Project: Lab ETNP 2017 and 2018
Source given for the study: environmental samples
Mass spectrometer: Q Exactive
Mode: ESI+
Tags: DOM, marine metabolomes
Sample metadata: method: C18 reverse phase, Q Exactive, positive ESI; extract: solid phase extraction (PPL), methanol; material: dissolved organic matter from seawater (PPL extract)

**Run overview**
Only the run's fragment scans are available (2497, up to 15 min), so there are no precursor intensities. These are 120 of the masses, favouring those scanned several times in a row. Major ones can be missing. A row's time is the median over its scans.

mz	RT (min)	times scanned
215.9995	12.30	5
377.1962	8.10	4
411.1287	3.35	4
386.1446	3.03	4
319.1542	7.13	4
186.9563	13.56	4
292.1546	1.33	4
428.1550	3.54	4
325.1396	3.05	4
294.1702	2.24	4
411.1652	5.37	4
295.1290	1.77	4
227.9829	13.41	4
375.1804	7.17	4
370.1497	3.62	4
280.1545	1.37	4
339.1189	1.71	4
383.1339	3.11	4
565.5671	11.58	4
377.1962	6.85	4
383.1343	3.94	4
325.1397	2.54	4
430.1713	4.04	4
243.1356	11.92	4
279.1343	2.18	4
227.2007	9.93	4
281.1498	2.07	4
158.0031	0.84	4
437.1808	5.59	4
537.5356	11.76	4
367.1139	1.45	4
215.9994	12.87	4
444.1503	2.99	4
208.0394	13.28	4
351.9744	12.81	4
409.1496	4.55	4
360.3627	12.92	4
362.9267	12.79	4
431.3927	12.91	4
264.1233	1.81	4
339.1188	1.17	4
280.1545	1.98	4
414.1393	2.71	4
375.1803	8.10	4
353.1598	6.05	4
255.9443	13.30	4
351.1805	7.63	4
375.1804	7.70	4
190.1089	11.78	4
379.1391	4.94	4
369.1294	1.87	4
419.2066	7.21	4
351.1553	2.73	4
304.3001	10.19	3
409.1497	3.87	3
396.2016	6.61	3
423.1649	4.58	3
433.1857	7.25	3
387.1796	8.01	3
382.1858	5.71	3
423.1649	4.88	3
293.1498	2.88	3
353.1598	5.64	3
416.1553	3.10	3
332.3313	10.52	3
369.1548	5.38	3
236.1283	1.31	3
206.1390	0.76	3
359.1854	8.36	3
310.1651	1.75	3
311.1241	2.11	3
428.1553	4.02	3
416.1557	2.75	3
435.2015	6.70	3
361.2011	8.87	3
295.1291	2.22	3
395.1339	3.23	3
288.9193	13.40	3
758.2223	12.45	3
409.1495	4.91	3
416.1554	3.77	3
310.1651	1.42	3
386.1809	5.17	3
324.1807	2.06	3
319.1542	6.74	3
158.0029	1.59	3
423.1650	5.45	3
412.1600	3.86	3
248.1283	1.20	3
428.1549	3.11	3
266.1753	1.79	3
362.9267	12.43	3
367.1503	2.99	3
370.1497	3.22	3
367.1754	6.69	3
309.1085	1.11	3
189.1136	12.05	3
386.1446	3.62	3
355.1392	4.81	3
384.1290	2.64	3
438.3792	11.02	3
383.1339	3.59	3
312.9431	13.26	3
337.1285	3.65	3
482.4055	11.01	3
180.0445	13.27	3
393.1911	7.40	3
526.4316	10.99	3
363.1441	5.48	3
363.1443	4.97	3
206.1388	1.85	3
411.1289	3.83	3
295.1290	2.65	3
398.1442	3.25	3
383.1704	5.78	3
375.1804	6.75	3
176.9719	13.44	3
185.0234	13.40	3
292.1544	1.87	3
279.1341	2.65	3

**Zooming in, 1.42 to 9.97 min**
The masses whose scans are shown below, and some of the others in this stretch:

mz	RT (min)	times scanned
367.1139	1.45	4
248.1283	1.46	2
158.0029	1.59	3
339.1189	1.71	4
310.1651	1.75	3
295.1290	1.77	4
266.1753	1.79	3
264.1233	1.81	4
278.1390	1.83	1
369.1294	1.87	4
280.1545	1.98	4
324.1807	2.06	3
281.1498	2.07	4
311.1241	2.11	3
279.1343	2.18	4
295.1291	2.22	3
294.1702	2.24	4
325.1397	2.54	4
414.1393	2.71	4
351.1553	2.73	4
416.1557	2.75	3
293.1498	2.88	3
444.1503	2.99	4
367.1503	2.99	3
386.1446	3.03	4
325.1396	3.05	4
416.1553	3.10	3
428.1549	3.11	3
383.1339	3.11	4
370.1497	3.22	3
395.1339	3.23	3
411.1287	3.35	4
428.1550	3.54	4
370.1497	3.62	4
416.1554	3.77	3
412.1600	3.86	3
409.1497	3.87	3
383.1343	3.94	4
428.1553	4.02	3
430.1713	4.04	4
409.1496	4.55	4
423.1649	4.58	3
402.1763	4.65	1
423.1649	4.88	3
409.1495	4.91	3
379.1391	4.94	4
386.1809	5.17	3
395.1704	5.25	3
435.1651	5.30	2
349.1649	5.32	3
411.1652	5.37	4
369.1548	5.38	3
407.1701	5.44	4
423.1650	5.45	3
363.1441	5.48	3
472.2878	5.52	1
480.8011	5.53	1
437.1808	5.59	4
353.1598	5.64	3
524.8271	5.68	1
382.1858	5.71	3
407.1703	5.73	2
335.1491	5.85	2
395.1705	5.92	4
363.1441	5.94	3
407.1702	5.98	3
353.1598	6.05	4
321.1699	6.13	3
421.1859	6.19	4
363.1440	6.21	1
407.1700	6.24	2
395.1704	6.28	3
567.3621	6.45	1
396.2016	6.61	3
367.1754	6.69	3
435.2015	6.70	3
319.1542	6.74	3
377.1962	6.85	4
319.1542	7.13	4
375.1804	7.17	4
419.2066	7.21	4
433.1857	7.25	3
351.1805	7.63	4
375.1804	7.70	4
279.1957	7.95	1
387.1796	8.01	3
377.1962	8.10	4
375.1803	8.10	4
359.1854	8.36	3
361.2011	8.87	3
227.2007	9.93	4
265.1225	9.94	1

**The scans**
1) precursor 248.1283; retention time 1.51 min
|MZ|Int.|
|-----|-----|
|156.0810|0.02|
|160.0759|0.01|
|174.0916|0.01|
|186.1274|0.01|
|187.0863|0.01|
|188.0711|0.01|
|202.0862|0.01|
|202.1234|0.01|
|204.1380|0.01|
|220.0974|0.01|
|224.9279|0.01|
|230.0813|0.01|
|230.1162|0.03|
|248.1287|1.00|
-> The ion is C14H18NO3+.
Fragment ions: 248.1287: C14H18NO3+ precursor | 220.0974: C12H14NO3+ | 204.1380: C13H18NO+ | 202.1234: C13H16NO+ | 202.0862: C12H12NO2+ | 188.0711: C11H10NO2+ | 186.1274: C13H16N+ | 174.0916: C11H12NO+ | 160.0759: C10H10NO+ | 156.0810: C11H10N+

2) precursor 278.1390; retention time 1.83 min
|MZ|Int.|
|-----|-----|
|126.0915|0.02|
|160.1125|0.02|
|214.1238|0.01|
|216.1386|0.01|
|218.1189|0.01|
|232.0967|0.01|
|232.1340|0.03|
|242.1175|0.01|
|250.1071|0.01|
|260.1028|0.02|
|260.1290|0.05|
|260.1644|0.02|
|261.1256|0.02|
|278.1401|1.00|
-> C15H20NO4+; most likely C15H19NO4 as [M+H]+. No structure assigned.
Fragment ions: 278.1401: C15H20NO4+ precursor | 260.1290: C15H18NO3+ | 250.1071: C13H16NO4+ | 242.1175: C15H16NO2+ | 232.1340: C14H18NO2+ | 232.0967: C13H14NO3+ | 216.1386: C14H18NO+ | 214.1238: C14H16NO+ | 160.1125: C11H14N+ | 126.0915: C7H12NO+

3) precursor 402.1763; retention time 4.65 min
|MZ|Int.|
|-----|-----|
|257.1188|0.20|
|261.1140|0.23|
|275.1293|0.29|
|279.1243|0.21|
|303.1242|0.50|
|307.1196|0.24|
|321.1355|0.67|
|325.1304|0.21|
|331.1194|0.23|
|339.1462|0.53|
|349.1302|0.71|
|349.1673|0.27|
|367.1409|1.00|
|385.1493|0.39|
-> C18H28NO9+; most likely C18H24O9 as [M+NH4]+. No structure assigned.

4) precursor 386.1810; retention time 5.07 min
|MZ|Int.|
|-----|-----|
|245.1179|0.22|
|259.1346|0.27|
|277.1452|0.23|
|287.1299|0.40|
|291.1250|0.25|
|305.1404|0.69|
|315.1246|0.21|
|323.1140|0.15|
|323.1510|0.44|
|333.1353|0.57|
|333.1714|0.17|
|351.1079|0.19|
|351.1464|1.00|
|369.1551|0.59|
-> Ion formula probably C18H28NO8+. Another ion of the same compound would help confirm this.

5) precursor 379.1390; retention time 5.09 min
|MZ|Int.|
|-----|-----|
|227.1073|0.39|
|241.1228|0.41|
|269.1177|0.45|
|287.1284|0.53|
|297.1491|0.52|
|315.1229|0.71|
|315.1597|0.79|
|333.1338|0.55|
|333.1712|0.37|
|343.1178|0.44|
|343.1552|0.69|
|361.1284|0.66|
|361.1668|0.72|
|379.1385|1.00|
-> The ion is C19H23O8+.
Fragment ions: 379.1385: C19H23O8+ precursor | 361.1284: C19H21O7+ | 343.1178: C19H19O6+ | 333.1338: C18H21O6+ | 315.1229: C18H19O5+ | 287.1284: C17H19O4+ | 269.1177: C17H17O3+ | 241.1228: C16H17O2+ | 227.1073: C15H15O2+

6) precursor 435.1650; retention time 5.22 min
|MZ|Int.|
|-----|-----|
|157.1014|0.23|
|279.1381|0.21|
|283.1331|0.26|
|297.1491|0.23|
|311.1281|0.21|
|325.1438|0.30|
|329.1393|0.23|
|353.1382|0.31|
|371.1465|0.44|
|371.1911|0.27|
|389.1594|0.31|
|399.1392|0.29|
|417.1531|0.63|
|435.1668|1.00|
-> C22H27O9+; most likely C22H26O9 as [M+H]+. No structure assigned.
Fragment ions: 435.1668: C22H27O9+ precursor | 389.1594: C21H25O7+ | 353.1382: C21H21O5+ | 329.1393: C19H21O5+ | 325.1438: C20H21O4+ | 311.1281: C19H19O4+ | 297.1491: C19H21O3+ | 283.1331: C18H19O3+ | 279.1381: C19H19O2+ | 157.1014: C12H13+

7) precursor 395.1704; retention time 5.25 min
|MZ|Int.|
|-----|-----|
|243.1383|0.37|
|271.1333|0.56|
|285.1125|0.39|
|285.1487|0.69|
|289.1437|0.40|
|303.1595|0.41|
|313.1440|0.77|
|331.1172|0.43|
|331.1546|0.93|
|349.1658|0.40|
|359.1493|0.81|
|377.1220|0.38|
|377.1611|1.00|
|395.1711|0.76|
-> C20H27O8+; most likely C20H26O8 as [M+H]+. No structure assigned. Class: Prenol lipids.
Fragment ions: 395.1711: C20H27O8+ precursor | 359.1493: C20H23O6+ | 349.1658: C19H25O6+ | 331.1546: C19H23O5+ | 331.1172: C18H19O6+ | 313.1440: C19H21O4+ | 303.1595: C18H23O4+ | 289.1437: C17H21O4+ | 285.1487: C18H21O3+ | 285.1125: C17H17O4+ | 271.1333: C17H19O3+ | 243.1383: C16H19O2+

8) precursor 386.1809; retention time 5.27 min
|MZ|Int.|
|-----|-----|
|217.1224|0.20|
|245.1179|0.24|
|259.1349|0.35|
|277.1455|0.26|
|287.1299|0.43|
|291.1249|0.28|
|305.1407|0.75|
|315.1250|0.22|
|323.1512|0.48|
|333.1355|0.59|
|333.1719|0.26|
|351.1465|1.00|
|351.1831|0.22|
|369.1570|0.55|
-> The ion is C18H28NO8+. This scan alone may not settle the call.

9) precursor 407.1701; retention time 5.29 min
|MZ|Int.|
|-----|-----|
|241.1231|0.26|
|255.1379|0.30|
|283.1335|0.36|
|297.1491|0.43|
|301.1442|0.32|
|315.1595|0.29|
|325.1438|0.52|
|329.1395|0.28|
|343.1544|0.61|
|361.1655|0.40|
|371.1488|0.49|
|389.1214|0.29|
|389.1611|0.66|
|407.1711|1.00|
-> C21H27O8+; most likely C21H26O8 as [M+H]+. No structure assigned.
Fragment ions: 407.1711: C21H27O8+ precursor | 371.1488: C21H23O6+ | 361.1655: C20H25O6+ | 343.1544: C20H23O5+ | 329.1395: C19H21O5+ | 325.1438: C20H21O4+ | 315.1595: C19H23O4+ | 301.1442: C18H21O4+ | 297.1491: C19H21O3+ | 283.1335: C18H19O3+ | 255.1379: C17H19O2+ | 241.1231: C16H17O2+

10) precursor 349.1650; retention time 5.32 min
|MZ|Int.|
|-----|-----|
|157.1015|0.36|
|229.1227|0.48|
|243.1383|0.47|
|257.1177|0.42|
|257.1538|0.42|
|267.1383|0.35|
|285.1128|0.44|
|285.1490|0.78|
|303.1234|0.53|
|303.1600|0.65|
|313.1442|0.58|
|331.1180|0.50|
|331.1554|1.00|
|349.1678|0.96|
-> Precursor loses H2O to 331.1554, 2 H2O to 313.1442, CH2O2 to 303.1600, CH2O2 + H2O to 285.1490. Low-mass fragments fit 157.1015 C12H13+.

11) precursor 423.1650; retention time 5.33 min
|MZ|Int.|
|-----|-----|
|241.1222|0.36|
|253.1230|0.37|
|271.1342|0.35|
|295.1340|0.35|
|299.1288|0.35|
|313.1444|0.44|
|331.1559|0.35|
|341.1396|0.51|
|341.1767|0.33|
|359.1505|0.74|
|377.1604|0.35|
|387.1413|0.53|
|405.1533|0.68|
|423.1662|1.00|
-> C21H27O9+; most likely C21H26O9 as [M+H]+. No structure assigned.
Fragment ions: 423.1662: C21H27O9+ precursor | 377.1604: C20H25O7+ | 341.1396: C20H21O5+ | 313.1444: C19H21O4+ | 299.1288: C18H19O4+ | 295.1340: C19H19O3+ | 253.1230: C17H17O2+ | 241.1222: C16H17O2+

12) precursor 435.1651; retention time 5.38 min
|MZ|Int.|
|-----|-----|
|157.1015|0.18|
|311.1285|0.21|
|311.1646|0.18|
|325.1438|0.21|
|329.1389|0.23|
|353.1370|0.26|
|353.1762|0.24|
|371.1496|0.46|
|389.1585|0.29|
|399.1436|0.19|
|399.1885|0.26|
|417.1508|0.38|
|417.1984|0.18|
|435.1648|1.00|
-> C22H27O9+; most likely C22H26O9 as [M+H]+. No structure assigned.
Fragment ions: 435.1648: C22H27O9+ precursor | 399.1436: C22H23O7+ | 371.1496: C21H23O6+ | 329.1389: C19H21O5+ | 325.1438: C20H21O4+ | 311.1646: C20H23O3+ | 311.1285: C19H19O4+ | 157.1015: C12H13+

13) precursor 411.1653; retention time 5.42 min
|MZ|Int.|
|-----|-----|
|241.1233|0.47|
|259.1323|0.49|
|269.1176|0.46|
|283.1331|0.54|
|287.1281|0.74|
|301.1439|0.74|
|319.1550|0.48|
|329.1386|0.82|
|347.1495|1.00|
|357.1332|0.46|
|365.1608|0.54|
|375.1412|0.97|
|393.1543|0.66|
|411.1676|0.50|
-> Tentatively Bruceine D, CC1=CC(=O)C(O)C2(C)C1CC1OC(=O)C(O)C3(O)C4(C)OCC13C2C(O)C4O or a related isomer (C20H26O9, [M+H]+).
Fragment ions: 411.1676: C20H27O9+ precursor | 393.1543: C20H25O8+ | 365.1608: C19H25O7+ | 357.1332: C20H21O6+ | 347.1495: C19H23O6+ | 329.1386: C19H21O5+ | 319.1550: C18H23O5+ | 301.1439: C18H21O4+ | 287.1281: C17H19O4+ | 283.1331: C18H19O3+ | 269.1176: C17H17O3+ | 259.1323: C16H19O3+ | 241.1233: C16H17O2+

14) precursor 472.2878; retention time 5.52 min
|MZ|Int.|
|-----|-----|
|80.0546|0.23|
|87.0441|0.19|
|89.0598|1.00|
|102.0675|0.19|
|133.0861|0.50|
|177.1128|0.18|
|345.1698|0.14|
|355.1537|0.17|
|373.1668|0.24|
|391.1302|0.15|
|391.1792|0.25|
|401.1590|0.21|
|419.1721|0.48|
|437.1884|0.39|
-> Low-mass fragments fit 133.0861 C6H13O3+, 89.0598 C4H9O2+, 87.0441 C4H7O2+. Commonly read as 133.0861 (polyethylene glycol unit), 89.0598 (polyethylene glycol unit), though other structures fit.

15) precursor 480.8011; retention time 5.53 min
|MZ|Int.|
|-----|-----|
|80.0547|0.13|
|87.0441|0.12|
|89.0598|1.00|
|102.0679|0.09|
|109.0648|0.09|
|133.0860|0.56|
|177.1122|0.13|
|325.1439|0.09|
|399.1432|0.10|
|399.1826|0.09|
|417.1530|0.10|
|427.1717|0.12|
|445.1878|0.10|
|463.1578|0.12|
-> Low-mass fragments fit 133.0860 C6H13O3+, 109.0648 C7H9O+, 89.0598 C4H9O2+, 87.0441 C4H7O2+. Commonly read as 133.0860 (polyethylene glycol unit), 89.0598 (polyethylene glycol unit), though other structures fit.

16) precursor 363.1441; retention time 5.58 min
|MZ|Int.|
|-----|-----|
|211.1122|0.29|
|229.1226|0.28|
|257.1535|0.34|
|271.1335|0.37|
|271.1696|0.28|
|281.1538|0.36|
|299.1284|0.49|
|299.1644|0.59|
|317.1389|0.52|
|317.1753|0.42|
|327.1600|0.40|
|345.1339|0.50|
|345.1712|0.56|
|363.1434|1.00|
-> C19H23O7+; most likely C19H22O7 as [M+H]+. No structure assigned.
Fragment ions: 363.1434: C19H23O7+ precursor | 345.1339: C19H21O6+ | 317.1389: C18H21O5+ | 299.1284: C18H19O4+ | 271.1335: C17H19O3+ | 257.1535: C17H21O2+ | 229.1226: C15H17O2+ | 211.1122: C15H15O+

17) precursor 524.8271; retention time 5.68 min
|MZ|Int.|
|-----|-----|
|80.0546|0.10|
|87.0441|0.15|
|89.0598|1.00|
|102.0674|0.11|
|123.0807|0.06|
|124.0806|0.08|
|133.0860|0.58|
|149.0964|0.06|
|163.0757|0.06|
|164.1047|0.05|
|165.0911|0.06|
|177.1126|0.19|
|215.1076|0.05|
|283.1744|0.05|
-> Low-mass fragments fit 165.0911 C10H13O2+, 149.0964 C10H13O+, 133.0860 C6H13O3+, 123.0807 C8H11O+, 89.0598 C4H9O2+, 87.0441 C4H7O2+. Commonly read as 133.0860 (polyethylene glycol unit), 89.0598 (polyethylene glycol unit), though other structures fit.

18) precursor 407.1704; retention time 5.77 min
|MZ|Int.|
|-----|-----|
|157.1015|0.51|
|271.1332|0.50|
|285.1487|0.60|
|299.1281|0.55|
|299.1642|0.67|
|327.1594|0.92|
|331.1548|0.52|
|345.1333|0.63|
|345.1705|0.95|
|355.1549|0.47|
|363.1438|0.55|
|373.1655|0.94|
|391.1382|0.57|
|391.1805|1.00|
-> Ion formula probably C21H27O8+.
Fragment ions: 391.1382: C20H23O8+ | 363.1438: C19H23O7+ | 345.1705: C20H25O5+ | 345.1333: C19H21O6+ | 331.1548: C19H23O5+ | 327.1594: C20H23O4+ | 299.1642: C19H23O3+ | 299.1281: C18H19O4+ | 285.1487: C18H21O3+ | 271.1332: C17H19O3+ | 157.1015: C12H13+

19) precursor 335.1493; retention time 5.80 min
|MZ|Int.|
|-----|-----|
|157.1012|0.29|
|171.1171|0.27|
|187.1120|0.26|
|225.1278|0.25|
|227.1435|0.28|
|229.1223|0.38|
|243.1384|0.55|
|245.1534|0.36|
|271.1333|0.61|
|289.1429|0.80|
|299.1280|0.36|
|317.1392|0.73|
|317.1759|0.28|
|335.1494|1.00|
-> C18H23O6+; most likely C18H22O6 as [M+H]+. No structure assigned.
Fragment ions: 335.1494: C18H23O6+ precursor | 317.1392: C18H21O5+ | 299.1280: C18H19O4+ | 289.1429: C17H21O4+ | 271.1333: C17H19O3+ | 245.1534: C16H21O2+ | 243.1384: C16H19O2+ | 229.1223: C15H17O2+ | 227.1435: C16H19O+ | 225.1278: C16H17O+ | 187.1120: C13H15O+ | 171.1171: C13H15+ | 157.1012: C12H13+

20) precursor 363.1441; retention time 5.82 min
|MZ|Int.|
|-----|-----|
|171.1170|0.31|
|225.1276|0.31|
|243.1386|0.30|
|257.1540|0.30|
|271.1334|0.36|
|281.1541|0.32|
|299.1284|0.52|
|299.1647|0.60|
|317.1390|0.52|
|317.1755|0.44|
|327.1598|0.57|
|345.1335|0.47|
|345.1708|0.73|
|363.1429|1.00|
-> C19H23O7+; most likely C19H22O7 as [M+H]+. No structure assigned.
Fragment ions: 363.1429: C19H23O7+ precursor | 345.1335: C19H21O6+ | 317.1390: C18H21O5+ | 299.1284: C18H19O4+ | 271.1334: C17H19O3+ | 257.1540: C17H21O2+ | 243.1386: C16H19O2+ | 225.1276: C16H17O+ | 171.1170: C13H15+

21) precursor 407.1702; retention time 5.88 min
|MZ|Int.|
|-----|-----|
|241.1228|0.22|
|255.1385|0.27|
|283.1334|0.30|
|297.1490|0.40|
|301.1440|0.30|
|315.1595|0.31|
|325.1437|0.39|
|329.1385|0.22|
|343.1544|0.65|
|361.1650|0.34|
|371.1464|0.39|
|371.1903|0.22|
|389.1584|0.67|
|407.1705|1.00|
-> C21H27O8+; most likely C21H26O8 as [M+H]+. No structure assigned.
Fragment ions: 407.1705: C21H27O8+ precursor | 361.1650: C20H25O6+ | 343.1544: C20H23O5+ | 329.1385: C19H21O5+ | 325.1437: C20H21O4+ | 315.1595: C19H23O4+ | 301.1440: C18H21O4+ | 297.1490: C19H21O3+ | 283.1334: C18H19O3+ | 255.1385: C17H19O2+ | 241.1228: C16H17O2+

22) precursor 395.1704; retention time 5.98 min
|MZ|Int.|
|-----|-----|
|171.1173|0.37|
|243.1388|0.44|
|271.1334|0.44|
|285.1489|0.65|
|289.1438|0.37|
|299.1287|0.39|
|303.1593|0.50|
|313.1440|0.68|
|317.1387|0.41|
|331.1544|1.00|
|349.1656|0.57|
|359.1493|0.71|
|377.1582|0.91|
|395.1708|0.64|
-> C20H27O8+; most likely C20H26O8 as [M+H]+. No structure assigned.
Fragment ions: 395.1708: C20H27O8+ precursor | 359.1493: C20H23O6+ | 349.1656: C19H25O6+ | 331.1544: C19H23O5+ | 317.1387: C18H21O5+ | 313.1440: C19H21O4+ | 303.1593: C18H23O4+ | 299.1287: C18H19O4+ | 289.1438: C17H21O4+ | 285.1489: C18H21O3+ | 271.1334: C17H19O3+ | 243.1388: C16H19O2+ | 171.1173: C13H15+

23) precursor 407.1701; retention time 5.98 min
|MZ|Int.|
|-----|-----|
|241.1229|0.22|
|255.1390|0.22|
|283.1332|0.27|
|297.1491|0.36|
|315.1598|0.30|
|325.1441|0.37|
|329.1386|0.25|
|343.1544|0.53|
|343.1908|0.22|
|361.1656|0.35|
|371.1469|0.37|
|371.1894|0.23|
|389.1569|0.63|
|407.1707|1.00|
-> C21H27O8+; most likely C21H26O8 as [M+H]+. No structure assigned.
Fragment ions: 407.1707: C21H27O8+ precursor | 361.1656: C20H25O6+ | 343.1544: C20H23O5+ | 329.1386: C19H21O5+ | 325.1441: C20H21O4+ | 315.1598: C19H23O4+ | 297.1491: C19H21O3+ | 283.1332: C18H19O3+ | 255.1390: C17H19O2+ | 241.1229: C16H17O2+

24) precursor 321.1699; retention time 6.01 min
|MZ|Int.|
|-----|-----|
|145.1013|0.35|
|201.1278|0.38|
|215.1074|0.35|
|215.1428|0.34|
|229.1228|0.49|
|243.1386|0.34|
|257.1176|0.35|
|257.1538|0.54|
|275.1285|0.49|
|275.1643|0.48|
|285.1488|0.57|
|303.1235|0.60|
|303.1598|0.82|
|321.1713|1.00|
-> C18H25O5+; most likely C18H24O5 as [M+H]+. No structure assigned.
Fragment ions: 321.1713: C18H25O5+ precursor | 303.1598: C18H23O4+ | 285.1488: C18H21O3+ | 275.1643: C17H23O3+ | 275.1285: C16H19O4+ | 257.1538: C17H21O2+ | 257.1176: C16H17O3+ | 243.1386: C16H19O2+ | 229.1228: C15H17O2+ | 215.1428: C15H19O+ | 215.1074: C14H15O2+ | 201.1278: C14H17O+ | 145.1013: C11H13+

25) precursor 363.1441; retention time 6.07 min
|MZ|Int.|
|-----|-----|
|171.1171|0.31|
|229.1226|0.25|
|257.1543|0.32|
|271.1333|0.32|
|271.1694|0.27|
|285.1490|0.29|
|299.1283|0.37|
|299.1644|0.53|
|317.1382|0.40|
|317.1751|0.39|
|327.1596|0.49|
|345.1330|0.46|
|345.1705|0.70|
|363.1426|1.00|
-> C19H23O7+; most likely C19H22O7 as [M+H]+. No structure assigned.
Fragment ions: 363.1426: C19H23O7+ precursor | 345.1330: C19H21O6+ | 317.1382: C18H21O5+ | 299.1283: C18H19O4+ | 285.1490: C18H21O3+ | 271.1333: C17H19O3+ | 257.1543: C17H21O2+ | 229.1226: C15H17O2+ | 171.1171: C13H15+

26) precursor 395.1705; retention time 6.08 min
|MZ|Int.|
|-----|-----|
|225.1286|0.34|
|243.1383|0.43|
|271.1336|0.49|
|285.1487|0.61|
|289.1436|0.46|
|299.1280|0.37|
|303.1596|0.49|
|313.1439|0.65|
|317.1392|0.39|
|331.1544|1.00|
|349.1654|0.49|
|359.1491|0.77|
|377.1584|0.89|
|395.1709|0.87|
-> C20H27O8+; most likely C20H26O8 as [M+H]+. No structure assigned.
Fragment ions: 395.1709: C20H27O8+ precursor | 359.1491: C20H23O6+ | 349.1654: C19H25O6+ | 331.1544: C19H23O5+ | 317.1392: C18H21O5+ | 313.1439: C19H21O4+ | 303.1596: C18H23O4+ | 299.1280: C18H19O4+ | 289.1436: C17H21O4+ | 285.1487: C18H21O3+ | 271.1336: C17H19O3+ | 243.1383: C16H19O2+ | 225.1286: C16H17O+

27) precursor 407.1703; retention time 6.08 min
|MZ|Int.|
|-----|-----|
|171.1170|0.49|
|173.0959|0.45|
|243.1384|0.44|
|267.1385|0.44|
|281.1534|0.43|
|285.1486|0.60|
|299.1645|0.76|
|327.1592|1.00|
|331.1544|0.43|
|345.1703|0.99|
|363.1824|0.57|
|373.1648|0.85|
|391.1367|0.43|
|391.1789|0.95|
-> Ion formula probably C21H27O8+.
Fragment ions: 345.1703: C20H25O5+ | 331.1544: C19H23O5+ | 327.1592: C20H23O4+ | 299.1645: C19H23O3+ | 285.1486: C18H21O3+ | 281.1534: C19H21O2+ | 267.1385: C18H19O2+ | 243.1384: C16H19O2+ | 173.0959: C12H13O+ | 171.1170: C13H15+

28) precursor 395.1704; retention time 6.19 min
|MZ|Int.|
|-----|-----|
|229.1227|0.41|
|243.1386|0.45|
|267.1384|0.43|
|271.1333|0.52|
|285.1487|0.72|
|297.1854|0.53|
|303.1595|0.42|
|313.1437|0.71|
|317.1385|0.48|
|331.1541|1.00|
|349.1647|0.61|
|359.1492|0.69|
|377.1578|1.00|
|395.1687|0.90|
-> C20H27O8+; most likely C20H26O8 as [M+H]+. No structure assigned.
Fragment ions: 395.1687: C20H27O8+ precursor | 359.1492: C20H23O6+ | 349.1647: C19H25O6+ | 331.1541: C19H23O5+ | 317.1385: C18H21O5+ | 313.1437: C19H21O4+ | 303.1595: C18H23O4+ | 285.1487: C18H21O3+ | 271.1333: C17H19O3+ | 267.1384: C18H19O2+ | 243.1386: C16H19O2+ | 229.1227: C15H17O2+

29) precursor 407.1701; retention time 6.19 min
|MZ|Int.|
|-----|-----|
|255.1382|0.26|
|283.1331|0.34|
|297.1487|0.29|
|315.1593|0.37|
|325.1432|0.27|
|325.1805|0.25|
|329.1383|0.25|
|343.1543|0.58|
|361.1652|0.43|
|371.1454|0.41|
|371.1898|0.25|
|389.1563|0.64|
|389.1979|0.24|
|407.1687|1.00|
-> C21H27O8+; most likely C21H26O8 as [M+H]+. No structure assigned.
Fragment ions: 407.1687: C21H27O8+ precursor | 361.1652: C20H25O6+ | 343.1543: C20H23O5+ | 329.1383: C19H21O5+ | 325.1432: C20H21O4+ | 315.1593: C19H23O4+ | 297.1487: C19H21O3+ | 283.1331: C18H19O3+ | 255.1382: C17H19O2+

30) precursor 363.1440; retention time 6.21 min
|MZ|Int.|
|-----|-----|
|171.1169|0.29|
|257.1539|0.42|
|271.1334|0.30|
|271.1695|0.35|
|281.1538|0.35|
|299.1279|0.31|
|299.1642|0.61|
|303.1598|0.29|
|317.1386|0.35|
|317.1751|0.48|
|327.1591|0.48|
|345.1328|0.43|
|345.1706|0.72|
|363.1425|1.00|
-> C19H23O7+; most likely C19H22O7 as [M+H]+. No structure assigned.
Fragment ions: 363.1425: C19H23O7+ precursor | 345.1328: C19H21O6+ | 317.1386: C18H21O5+ | 299.1279: C18H19O4+ | 271.1334: C17H19O3+ | 257.1539: C17H21O2+ | 171.1169: C13H15+

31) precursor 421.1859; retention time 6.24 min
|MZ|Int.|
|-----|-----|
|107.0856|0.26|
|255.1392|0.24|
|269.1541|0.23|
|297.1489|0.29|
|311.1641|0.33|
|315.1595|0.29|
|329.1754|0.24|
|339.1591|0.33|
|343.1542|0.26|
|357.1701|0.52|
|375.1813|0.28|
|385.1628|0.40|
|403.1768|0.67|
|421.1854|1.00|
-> C22H29O8+; most likely C22H28O8 as [M+H]+. No structure assigned.
Fragment ions: 421.1854: C22H29O8+ precursor | 375.1813: C21H27O6+ | 357.1701: C21H25O5+ | 343.1542: C20H23O5+ | 339.1591: C21H23O4+ | 329.1754: C20H25O4+ | 315.1595: C19H23O4+ | 311.1641: C20H23O3+ | 297.1489: C19H21O3+ | 269.1541: C18H21O2+ | 107.0856: C8H11+
Possible structures for C22H28O8 [M+H]+ (probability): CC1CC12C(=O)C1=C(C(=O)C2O)C2(C)CCCC(C)(CC(=O)O)C2C(O)C1OC=O, p=0.10 | something else, p=0.90

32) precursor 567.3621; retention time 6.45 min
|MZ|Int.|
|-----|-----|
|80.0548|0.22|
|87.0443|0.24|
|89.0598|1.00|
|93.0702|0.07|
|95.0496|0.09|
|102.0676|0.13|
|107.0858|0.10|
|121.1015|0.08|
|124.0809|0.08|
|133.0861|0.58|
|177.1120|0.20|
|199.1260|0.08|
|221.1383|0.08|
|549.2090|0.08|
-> Low-mass fragments fit 133.0861 C6H13O3+, 121.1015 C9H13+, 107.0858 C8H11+, 95.0496 C6H7O+, 93.0702 C7H9+, 89.0598 C4H9O2+, 87.0443 C4H7O2+. Commonly read as 133.0861 (polyethylene glycol unit), 89.0598 (polyethylene glycol unit), though other structures fit.

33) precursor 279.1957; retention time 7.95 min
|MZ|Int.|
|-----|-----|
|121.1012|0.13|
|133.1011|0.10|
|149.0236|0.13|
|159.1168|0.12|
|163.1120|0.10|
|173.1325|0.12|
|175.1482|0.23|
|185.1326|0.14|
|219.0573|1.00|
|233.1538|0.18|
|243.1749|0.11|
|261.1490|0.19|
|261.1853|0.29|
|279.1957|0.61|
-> The ion is C17H27O3+.
Fragment ions: 279.1957: C17H27O3+ precursor | 261.1853: C17H25O2+ | 243.1749: C17H23O+ | 233.1538: C15H21O2+ | 185.1326: C14H17+ | 175.1482: C13H19+ | 173.1325: C13H17+ | 163.1120: C11H15O+ | 159.1168: C12H15+ | 133.1011: C10H13+ | 121.1012: C9H13+

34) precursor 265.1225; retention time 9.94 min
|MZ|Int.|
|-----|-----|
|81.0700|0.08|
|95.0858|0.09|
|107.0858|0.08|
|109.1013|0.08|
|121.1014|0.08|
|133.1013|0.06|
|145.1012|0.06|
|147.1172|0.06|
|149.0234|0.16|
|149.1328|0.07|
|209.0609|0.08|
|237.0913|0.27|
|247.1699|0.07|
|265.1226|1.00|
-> Ion formula probably C18H17O2+.

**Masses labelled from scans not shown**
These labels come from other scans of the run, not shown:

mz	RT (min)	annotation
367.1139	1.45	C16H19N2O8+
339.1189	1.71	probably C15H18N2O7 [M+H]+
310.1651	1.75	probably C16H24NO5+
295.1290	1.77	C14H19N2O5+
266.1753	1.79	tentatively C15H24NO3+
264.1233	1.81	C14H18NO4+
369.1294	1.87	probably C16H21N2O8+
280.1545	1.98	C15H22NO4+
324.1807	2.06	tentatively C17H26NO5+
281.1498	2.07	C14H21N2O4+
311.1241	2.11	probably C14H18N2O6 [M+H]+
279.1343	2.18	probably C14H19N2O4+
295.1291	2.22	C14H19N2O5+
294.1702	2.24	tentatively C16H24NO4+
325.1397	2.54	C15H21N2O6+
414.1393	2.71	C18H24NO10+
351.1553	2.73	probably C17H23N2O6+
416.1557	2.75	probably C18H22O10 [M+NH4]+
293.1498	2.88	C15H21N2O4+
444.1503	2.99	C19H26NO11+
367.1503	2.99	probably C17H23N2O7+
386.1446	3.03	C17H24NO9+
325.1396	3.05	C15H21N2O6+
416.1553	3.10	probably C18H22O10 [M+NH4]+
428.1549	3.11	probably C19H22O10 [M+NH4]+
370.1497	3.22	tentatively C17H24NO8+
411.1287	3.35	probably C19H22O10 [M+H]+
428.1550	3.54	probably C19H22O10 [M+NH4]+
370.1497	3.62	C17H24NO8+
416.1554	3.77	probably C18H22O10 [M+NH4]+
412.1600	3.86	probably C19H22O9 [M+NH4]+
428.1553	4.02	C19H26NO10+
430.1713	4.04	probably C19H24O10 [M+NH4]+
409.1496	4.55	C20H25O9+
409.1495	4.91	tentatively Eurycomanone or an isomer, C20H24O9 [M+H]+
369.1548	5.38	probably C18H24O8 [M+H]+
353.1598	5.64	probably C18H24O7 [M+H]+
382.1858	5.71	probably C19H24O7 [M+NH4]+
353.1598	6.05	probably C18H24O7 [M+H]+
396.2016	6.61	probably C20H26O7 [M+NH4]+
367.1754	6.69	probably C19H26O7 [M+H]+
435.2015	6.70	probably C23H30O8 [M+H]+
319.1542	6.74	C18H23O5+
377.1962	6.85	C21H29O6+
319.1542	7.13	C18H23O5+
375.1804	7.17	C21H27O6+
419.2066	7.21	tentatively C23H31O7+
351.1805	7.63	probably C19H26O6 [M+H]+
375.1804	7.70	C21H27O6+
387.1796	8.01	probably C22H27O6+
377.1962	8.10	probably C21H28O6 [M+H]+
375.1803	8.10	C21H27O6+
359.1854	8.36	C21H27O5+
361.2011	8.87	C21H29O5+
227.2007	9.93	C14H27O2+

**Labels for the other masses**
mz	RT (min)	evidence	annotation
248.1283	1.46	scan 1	C14H18NO3+
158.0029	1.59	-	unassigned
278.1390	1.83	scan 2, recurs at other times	probably C15H19NO4 [M+H]+ (perhaps background, or a peak's tail)
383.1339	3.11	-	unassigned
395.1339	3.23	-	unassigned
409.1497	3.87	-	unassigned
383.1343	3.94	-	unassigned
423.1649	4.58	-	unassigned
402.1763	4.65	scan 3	probably C18H24O9 [M+NH4]+
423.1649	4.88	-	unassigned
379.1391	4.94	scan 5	C19H23O8+
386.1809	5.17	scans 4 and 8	tentatively C18H28NO8+
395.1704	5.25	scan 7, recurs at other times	probably C20H26O8 [M+H]+ (perhaps background, or a peak's tail)
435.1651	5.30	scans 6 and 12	probably C22H26O9 [M+H]+
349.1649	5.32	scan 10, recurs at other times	unassigned (perhaps background, or a peak's tail)
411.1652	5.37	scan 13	tentatively Bruceine D or an isomer, C20H26O9 [M+H]+
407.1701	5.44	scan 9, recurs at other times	probably C21H26O8 [M+H]+ (perhaps background, or a peak's tail)
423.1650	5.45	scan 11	probably C21H26O9 [M+H]+
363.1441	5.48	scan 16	probably C19H22O7 [M+H]+
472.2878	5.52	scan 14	unassigned
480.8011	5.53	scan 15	unassigned
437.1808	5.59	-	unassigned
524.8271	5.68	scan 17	unassigned
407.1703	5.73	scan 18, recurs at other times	tentatively C21H27O8+ (perhaps background, or a peak's tail)
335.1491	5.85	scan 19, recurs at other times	probably C18H22O6 [M+H]+ (perhaps background, or a peak's tail)
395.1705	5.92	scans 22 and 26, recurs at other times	probably C20H26O8 [M+H]+ (perhaps background, or a peak's tail)
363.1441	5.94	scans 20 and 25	probably C19H22O7 [M+H]+
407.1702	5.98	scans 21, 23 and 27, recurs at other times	probably C21H26O8 [M+H]+ (perhaps background, or a peak's tail)
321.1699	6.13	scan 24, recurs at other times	probably C18H24O5 [M+H]+ (perhaps background, or a peak's tail)
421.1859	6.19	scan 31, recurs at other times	probably C22H28O8 [M+H]+ (perhaps background, or a peak's tail)
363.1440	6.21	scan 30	probably C19H22O7 [M+H]+
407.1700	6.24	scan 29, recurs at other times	probably C21H26O8 [M+H]+ (perhaps background, or a peak's tail)
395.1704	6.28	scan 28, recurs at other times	probably C20H26O8 [M+H]+ (perhaps background, or a peak's tail)
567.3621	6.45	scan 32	unassigned
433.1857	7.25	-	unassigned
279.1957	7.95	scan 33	C17H27O3+
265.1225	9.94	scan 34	tentatively C18H17O2+